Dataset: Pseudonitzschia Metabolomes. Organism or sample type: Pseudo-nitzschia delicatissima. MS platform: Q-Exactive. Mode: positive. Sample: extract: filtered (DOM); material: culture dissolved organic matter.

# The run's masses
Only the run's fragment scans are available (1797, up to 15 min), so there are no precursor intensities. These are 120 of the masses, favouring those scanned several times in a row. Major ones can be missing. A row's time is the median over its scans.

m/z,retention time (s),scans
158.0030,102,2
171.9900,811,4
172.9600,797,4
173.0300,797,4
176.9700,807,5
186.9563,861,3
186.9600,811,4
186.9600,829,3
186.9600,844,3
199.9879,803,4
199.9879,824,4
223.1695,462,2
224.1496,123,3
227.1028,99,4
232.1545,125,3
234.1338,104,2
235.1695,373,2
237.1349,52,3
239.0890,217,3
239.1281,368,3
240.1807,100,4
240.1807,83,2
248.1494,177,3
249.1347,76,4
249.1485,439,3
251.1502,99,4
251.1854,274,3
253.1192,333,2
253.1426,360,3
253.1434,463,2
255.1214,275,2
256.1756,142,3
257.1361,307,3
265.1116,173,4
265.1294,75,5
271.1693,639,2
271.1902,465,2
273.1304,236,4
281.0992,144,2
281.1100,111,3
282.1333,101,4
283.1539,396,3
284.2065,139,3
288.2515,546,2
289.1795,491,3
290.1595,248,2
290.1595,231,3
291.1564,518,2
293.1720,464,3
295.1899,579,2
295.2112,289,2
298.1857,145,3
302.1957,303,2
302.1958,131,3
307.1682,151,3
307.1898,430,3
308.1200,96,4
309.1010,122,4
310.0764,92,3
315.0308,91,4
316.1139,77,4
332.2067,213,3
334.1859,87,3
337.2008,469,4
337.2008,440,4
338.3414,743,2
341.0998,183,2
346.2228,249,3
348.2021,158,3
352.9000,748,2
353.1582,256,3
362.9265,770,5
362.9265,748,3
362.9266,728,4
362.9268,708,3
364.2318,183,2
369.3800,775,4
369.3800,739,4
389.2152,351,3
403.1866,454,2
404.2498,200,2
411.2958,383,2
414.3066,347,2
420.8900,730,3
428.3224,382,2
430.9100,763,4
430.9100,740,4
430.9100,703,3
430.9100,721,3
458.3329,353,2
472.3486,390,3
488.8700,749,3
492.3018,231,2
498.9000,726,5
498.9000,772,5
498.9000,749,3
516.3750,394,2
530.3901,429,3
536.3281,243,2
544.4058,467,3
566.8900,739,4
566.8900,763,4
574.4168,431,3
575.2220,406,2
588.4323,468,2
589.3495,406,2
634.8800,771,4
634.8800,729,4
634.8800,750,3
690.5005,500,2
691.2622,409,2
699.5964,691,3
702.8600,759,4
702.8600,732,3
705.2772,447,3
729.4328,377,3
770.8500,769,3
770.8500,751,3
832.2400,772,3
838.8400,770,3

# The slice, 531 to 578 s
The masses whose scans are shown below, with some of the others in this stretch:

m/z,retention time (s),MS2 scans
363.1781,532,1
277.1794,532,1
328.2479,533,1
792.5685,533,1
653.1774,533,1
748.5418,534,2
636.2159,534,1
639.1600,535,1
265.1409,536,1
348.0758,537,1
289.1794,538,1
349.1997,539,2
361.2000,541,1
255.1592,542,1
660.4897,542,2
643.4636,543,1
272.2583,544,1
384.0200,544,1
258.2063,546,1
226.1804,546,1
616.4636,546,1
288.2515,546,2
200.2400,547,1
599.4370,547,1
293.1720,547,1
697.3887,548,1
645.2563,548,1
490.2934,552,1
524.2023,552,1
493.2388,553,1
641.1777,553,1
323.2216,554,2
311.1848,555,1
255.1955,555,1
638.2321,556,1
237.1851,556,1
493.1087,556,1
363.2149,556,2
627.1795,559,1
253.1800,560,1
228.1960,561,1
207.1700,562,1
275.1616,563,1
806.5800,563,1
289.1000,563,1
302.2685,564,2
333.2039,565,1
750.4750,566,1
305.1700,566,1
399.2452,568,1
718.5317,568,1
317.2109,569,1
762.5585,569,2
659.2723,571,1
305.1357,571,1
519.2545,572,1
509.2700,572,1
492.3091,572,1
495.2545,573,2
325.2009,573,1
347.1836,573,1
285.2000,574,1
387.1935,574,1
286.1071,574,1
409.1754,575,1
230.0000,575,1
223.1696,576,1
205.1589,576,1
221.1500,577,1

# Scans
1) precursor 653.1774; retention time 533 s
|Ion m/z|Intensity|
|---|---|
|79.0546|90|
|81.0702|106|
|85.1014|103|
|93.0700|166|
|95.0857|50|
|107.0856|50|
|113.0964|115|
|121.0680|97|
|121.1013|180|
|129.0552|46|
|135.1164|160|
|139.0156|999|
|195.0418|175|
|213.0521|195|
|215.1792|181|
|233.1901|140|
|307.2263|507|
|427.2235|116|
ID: Small ions: 135.1164 C10H15+, 121.1013 C9H13+, 113.0964 C7H13O+, 93.0700 C7H9+, 81.0702 C6H9+.

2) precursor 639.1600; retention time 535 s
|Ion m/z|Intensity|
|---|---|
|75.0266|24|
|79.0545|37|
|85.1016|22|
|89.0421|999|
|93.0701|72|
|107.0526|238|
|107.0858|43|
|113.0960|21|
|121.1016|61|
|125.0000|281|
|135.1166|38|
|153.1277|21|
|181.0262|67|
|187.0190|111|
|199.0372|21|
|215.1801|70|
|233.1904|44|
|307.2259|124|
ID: Small ions: 121.1016 C9H13+, 93.0701 C7H9+.

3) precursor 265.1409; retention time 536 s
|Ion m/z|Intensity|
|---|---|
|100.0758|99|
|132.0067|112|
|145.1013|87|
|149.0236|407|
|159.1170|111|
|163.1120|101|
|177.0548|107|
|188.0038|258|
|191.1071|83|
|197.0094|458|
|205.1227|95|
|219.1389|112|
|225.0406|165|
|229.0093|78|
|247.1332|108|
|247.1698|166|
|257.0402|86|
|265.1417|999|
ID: Small ions: 100.0758 C5H10NO+.

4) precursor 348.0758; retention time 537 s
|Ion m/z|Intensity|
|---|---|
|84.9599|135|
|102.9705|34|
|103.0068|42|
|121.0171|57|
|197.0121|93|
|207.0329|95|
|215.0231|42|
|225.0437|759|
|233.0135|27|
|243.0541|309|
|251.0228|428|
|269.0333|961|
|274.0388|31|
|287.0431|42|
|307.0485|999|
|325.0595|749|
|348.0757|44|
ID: Likely metal adduct ion. Confidence 0.64.

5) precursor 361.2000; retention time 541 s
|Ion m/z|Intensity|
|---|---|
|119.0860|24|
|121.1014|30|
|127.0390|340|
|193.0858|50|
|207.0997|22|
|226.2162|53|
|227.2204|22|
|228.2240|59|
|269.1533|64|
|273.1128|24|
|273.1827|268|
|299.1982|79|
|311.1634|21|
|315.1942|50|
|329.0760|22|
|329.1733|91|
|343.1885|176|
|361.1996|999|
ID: Mass differences fit H2O to 343.1885, CH4O to 329.1733, CH2O2 to 315.1942. Ion formula C21H29O5+; adduct and structure open. A better scan would help confirm this.

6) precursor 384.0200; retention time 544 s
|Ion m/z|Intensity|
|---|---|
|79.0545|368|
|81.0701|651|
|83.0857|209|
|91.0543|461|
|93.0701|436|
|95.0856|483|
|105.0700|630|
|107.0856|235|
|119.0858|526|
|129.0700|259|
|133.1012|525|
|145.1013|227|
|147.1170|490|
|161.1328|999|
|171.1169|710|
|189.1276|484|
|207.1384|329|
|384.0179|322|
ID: Small ions: 171.1169 C13H15+, 161.1328 C12H17+, 119.0858 C9H11+, 105.0700 C8H9+, 81.0701 C6H9+.

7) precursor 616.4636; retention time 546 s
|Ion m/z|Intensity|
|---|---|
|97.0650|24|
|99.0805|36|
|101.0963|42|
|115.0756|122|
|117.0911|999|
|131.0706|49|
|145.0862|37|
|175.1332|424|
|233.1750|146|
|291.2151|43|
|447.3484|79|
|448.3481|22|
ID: Fragment formulas: 233.1750 C12H25O4+, 175.1332 C9H19O3+, 117.0911 C6H13O2+, 115.0756 C6H11O2+. [M+NH4]+ of C30H62O11: PPG (10), CC(O)COC(C)COC(C)COC(C)COC(C)COC(C)COC(C)COC(C)COC(C)COC(C)CO, or an isomer much like it. Confidence 0.94. Likely class: Organooxygen compounds.
Possible structures for C30H62O11 [M+NH4]+ (probability):
- PPG (10), CC(O)COC(C)COC(C)COC(C)COC(C)COC(C)COC(C)COC(C)COC(C)COC(C)CO 48%
- CC(O)COC(C)COC(C)COC(C)COC(C)COCC(C)OCC(C)OCC(C)OCC(C)OCC(C)O 10%
- none of these 42%

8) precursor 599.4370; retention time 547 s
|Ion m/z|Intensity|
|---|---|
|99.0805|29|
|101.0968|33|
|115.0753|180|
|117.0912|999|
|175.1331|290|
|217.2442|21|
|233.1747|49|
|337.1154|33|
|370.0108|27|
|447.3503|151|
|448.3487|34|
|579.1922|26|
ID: Elutes with scan 7, and the two masses fit one molecule, C30H62O11, as [M+NH4]+ there and [M+H]+ here. Fragments: 233.1747 C12H25O4+, 175.1331 C9H19O3+, 117.0912 C6H13O2+, 115.0753 C6H11O2+. Tentatively PPG (10), CC(O)COC(C)COC(C)COC(C)COC(C)COC(C)COC(C)COC(C)COC(C)COC(C)CO (C30H62O11, [M+H]+). Confidence 0.50. Likely class: Organooxygen compounds.
Possible structures for C30H62O11 [M+H]+ (probability):
- PPG (10), CC(O)COC(C)COC(C)COC(C)COC(C)COC(C)COC(C)COC(C)COC(C)COC(C)CO 50%
- CC(O)COC(C)COC(C)COC(C)COC(C)COCC(C)OCC(C)OCC(C)OCC(C)OCC(C)O 9%
- none of these 41%

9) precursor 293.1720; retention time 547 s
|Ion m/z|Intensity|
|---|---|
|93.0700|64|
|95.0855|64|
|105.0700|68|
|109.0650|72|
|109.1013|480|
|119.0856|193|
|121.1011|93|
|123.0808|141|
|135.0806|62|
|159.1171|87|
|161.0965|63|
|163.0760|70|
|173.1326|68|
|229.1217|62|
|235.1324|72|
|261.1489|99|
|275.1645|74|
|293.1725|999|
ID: Tentative composition C15H26NaO4+. This spectrum alone may not be enough to confirm it. Confidence 0.52.

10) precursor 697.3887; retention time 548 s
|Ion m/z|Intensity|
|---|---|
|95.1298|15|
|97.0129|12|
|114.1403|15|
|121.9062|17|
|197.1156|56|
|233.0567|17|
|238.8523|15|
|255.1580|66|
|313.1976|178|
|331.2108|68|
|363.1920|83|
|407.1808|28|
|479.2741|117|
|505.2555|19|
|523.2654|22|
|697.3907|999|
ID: Candidate ion formulas, none certain: C31H63NaO13P+ 0.10.

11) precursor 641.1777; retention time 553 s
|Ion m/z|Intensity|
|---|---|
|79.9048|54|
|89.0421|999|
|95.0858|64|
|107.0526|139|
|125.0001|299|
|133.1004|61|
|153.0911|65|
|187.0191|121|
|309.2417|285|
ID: Small ions: 95.0858 C7H11+. Candidate ion formulas, none certain: C29H34N2NaO11S+ 0.34.

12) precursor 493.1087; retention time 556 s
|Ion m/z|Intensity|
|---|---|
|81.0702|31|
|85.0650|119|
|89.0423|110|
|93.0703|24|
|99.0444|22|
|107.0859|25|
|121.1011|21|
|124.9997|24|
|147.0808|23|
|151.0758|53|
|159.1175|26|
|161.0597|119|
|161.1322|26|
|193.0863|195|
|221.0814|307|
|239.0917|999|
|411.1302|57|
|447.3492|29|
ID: Small ions: 151.0758 C9H11O2+, 85.0650 C5H9O+.

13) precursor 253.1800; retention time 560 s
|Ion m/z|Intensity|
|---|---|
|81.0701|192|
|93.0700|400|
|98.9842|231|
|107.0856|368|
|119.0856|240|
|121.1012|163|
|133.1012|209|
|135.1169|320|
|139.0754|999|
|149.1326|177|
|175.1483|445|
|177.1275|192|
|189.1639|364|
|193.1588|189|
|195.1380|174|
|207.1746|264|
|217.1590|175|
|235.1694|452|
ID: Ion C15H25O3+, likely [M+H]+ of C15H24O3; structure open. Confidence 0.90.

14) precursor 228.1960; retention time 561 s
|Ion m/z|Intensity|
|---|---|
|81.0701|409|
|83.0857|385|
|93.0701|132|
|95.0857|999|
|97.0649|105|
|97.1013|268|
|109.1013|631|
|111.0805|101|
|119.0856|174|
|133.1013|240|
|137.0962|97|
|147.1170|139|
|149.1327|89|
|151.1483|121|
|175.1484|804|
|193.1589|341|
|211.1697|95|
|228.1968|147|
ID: Ion formula C13H26NO2+; adduct and structure open. Confidence 1.00. Likely class: Fatty Acyls.

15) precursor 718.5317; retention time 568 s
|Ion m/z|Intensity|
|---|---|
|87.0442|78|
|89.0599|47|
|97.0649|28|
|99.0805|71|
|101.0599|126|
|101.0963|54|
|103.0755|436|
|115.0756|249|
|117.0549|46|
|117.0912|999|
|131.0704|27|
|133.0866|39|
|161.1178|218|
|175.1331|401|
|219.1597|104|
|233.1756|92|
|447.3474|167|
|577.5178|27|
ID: Ion C35H76NO13+, likely [M+NH4]+ of C35H72O13; structure open. Confidence 0.90.
Possible structures for C35H72O13 [M+NH4]+ (probability):
- CC(O)COC(C)COC(C)COC(C)COC(C)COC(C)COC(C)COC(C)COC(C)COC(C)COC(C)COCCO (in silico) 13%
- CC(CO)OCC(C)OCC(C)OCC(C)OCC(C)OCC(C)OCC(C)OCC(C)OCC(C)OCC(C)OCC(C)OCCO (in silico) 5%
- none of these 82%

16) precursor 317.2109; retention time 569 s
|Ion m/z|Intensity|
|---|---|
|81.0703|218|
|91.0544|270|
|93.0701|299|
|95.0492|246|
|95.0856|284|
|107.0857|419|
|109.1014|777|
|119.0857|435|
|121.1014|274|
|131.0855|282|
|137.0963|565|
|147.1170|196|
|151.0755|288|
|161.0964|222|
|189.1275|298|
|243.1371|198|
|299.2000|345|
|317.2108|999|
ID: Fragment formulas: 137.0963 C9H13O+, 119.0857 C9H11+, 109.1014 C8H13+, 107.0857 C8H11+. Ion C20H29O3+, likely [M+H]+ of C20H28O3; structure open. Confidence 0.78.
Possible structures for C20H28O3 [M+H]+ (probability):
- hydroxyretinoate, CC(C=CC1=C(C)C(O)CCC1(C)C)=CC=CC(C)=CC(=O)O 15%
- CC(C=CC1=C(C)C(=O)C(O)CC1(C)C)=CC=CC(C)=CCO 7%
- CC(C=CC=C(C)C=CC(=O)C1(C)CC(O)CC1(C)C)=CC=O 5%
- CC(C=CC=C(C)C=CC12OC1(C)CC(O)CC2(C)C)=CC=O (in silico) 3%
- none of these 70%

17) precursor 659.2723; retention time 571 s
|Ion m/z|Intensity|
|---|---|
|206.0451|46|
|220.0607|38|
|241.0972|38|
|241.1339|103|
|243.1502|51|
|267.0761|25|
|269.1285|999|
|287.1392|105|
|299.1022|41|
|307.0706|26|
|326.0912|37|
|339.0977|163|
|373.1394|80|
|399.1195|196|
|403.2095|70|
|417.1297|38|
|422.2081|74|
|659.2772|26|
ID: Ion C35H39N4O9+, likely [M+H]+ of C35H38N4O9; structure open. Confidence 0.87. Likely class: Tetrapyrroles and derivatives.

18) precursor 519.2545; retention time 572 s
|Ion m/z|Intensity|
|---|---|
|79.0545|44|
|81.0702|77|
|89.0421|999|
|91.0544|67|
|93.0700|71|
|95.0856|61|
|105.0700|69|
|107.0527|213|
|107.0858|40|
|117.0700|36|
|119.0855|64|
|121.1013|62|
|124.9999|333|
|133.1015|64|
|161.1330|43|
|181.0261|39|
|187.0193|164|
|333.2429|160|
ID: Tentative composition C25H44O7PS+. Confidence 0.70.

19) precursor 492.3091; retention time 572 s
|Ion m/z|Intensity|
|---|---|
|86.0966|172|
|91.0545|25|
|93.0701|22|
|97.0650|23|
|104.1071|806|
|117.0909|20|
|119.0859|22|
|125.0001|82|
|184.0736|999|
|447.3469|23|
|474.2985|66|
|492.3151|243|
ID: Fragments are those of a lysophosphatidylcholine. Mass fits LPC 16:2, C24H46NO7P, as [M+H]+. The chain is known only by its carbons and double bonds.

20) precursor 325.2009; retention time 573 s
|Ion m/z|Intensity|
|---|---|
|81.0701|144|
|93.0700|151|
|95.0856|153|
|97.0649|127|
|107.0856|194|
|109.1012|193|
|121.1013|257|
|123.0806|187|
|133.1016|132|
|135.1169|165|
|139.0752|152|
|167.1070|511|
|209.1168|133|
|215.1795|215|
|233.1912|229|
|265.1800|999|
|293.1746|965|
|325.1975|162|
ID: Mass differences fit CH4O to 293.1746, C2H4O2 to 265.1800. Ion C18H29O5+, likely [M+H]+ of C18H28O5; structure open. Confidence 0.86.

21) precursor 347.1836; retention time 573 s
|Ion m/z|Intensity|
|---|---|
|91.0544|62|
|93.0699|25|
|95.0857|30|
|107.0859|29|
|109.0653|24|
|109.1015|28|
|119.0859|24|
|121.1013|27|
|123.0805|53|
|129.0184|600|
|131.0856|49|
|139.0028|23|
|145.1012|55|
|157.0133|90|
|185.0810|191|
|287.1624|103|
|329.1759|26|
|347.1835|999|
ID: Comes out with scan 20, and together they fit one molecule, C18H28O5, as [M+H]+ there and [M+Na]+ here. That would make the ion C18H28NaO5+.

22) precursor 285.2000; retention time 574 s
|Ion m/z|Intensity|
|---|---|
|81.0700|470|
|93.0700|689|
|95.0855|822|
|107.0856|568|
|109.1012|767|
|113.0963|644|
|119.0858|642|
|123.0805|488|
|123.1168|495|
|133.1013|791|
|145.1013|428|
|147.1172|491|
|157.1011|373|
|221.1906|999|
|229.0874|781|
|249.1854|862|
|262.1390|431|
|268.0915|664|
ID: Small ions: 113.0963 C7H13O+, 109.1012 C8H13+, 107.0856 C8H11+, 95.0855 C7H11+, 93.0700 C7H9+.

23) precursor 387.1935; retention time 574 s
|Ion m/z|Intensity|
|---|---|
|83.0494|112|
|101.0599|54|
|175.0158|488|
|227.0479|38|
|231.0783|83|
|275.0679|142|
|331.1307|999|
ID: Mass differences fit C4H8 to 331.1307. Assigned product ions: 331.1307 C17H19N2O5+, 83.0494 C5H7O+. Tentative composition C21H27N2O5+. Confidence 0.75.

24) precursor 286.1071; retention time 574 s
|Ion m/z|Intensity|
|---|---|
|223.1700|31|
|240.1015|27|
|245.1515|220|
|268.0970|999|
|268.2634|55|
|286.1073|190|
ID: Ion C16H16NO4+, likely [M+H]+ of C16H15NO4; structure open. Confidence 0.95.
Possible structures for C16H15NO4 [M+H]+ (probability):
- Coumarin 343, O=C(O)c1cc2cc3c4c(c2oc1=O)CCCN4CCC3 49%
- none of these 51%

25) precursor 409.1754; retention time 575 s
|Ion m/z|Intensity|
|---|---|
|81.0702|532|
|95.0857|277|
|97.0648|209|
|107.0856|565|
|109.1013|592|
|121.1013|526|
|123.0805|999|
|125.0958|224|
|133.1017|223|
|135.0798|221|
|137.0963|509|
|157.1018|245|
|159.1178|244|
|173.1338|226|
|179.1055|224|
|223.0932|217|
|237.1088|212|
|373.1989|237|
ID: Mass differences fit HCl to 373.1989. Small ions: 123.0805 C8H11O+, 121.1013 C9H13+, 109.1013 C8H13+, 107.0856 C8H11+, 81.0702 C6H9+.

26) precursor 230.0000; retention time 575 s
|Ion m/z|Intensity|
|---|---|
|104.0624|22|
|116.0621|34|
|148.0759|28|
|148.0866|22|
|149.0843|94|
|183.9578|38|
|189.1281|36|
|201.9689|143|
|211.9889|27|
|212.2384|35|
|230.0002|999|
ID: Mass differences fit H2O to 211.9889, C2H4 to 201.9689, C2H6O to 183.9578.

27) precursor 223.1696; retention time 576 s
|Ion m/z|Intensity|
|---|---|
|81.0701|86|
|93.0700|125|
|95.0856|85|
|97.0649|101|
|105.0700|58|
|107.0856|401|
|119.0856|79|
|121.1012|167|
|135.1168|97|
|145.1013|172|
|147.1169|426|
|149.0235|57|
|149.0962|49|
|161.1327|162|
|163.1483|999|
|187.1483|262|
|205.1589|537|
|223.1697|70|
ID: Peaks explained: 205.1589 C14H21O+, 163.1483 C12H19+. Ion formula C14H23O2+; adduct and structure open. Confidence 1.00.

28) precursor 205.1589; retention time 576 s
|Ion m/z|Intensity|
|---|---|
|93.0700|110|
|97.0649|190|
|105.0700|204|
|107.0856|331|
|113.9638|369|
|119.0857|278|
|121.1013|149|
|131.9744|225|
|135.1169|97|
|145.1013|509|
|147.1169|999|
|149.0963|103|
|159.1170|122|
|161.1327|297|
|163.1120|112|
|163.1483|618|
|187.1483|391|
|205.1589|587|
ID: Ion formula C14H21O+; adduct and structure open. Confidence 1.00.

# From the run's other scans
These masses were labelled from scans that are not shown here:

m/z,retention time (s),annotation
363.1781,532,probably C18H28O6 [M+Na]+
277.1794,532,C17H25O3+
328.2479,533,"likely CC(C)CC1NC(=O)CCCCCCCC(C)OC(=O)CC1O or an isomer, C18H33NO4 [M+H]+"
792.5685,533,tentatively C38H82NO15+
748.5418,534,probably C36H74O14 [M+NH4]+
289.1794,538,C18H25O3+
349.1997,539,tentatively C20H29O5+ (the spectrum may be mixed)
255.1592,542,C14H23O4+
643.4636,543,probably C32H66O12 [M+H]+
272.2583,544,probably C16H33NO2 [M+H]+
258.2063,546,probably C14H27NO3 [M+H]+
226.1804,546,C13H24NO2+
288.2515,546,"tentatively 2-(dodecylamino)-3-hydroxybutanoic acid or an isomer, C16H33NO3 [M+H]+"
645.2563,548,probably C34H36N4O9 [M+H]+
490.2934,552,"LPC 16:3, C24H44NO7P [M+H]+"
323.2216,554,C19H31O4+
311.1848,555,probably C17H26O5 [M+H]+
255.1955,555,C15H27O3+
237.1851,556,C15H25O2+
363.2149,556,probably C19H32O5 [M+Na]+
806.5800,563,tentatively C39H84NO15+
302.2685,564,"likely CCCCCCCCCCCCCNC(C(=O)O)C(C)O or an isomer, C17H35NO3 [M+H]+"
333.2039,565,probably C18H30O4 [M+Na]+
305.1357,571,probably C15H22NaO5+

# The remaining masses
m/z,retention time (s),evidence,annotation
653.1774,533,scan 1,unknown
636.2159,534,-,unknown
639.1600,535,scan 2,unknown
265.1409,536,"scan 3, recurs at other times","unknown (perhaps background, or a peak's tail)"
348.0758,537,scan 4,probably a metal adduct ion
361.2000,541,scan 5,probably C21H29O5+
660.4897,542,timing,probably [M+NH4]+ of the molecule that gives 643.4636 (C32H66O12)
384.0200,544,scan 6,unknown
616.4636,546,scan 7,"PPG (10) or an isomer, C30H62O11 [M+NH4]+, usually a lab contaminant"
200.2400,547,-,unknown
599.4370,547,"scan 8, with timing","probably [M+H]+ of the molecule that gives 616.4636 (PPG (10) or an isomer), usually a lab contaminant"
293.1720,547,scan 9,tentatively C15H26NaO4+
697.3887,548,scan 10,unknown
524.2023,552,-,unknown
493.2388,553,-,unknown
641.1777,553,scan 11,unknown
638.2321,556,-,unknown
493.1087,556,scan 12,unknown
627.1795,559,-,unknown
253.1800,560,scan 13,probably C15H24O3 [M+H]+
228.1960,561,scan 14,C13H26NO2+
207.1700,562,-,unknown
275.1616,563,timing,probably [M+Na]+ of the molecule that gives 253.1800 (C15H24O3)
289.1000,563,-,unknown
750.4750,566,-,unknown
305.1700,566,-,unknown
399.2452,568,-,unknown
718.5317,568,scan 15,probably C35H72O13 [M+NH4]+
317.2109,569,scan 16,probably C20H28O3 [M+H]+
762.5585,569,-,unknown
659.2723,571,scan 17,probably C35H38N4O9 [M+H]+
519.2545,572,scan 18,tentatively C25H44O7PS+
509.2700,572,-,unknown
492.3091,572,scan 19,"LPC 16:2, C24H46NO7P [M+H]+"
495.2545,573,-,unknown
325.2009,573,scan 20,probably C18H28O5 [M+H]+
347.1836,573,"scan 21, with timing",probably [M+Na]+ of the molecule that gives 325.2009 (C18H28O5)
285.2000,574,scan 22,unknown
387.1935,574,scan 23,tentatively C21H27N2O5+
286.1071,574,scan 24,probably C16H15NO4 [M+H]+
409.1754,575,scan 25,unknown
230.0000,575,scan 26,unknown
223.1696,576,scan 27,C14H23O2+
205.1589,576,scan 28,C14H21O+
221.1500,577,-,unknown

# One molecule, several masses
- At 543 s, 2 masses probably come from one molecule, C32H66O12: 643.4636 [M+H]+ and 660.4897 [M+NH4]+.
- At 546 s, 2 masses probably come from one molecule, PPG (10) or an isomer (C30H62O11), usually a lab contaminant: 616.4636 [M+NH4]+ and 599.4370 [M+H]+.
- At 560 s, 2 masses probably come from one molecule, C15H24O3: 253.1800 [M+H]+ and 275.1616 [M+Na]+.
- At 573 s, 2 masses probably come from one molecule, C18H28O5: 325.2009 [M+H]+ and 347.1836 [M+Na]+.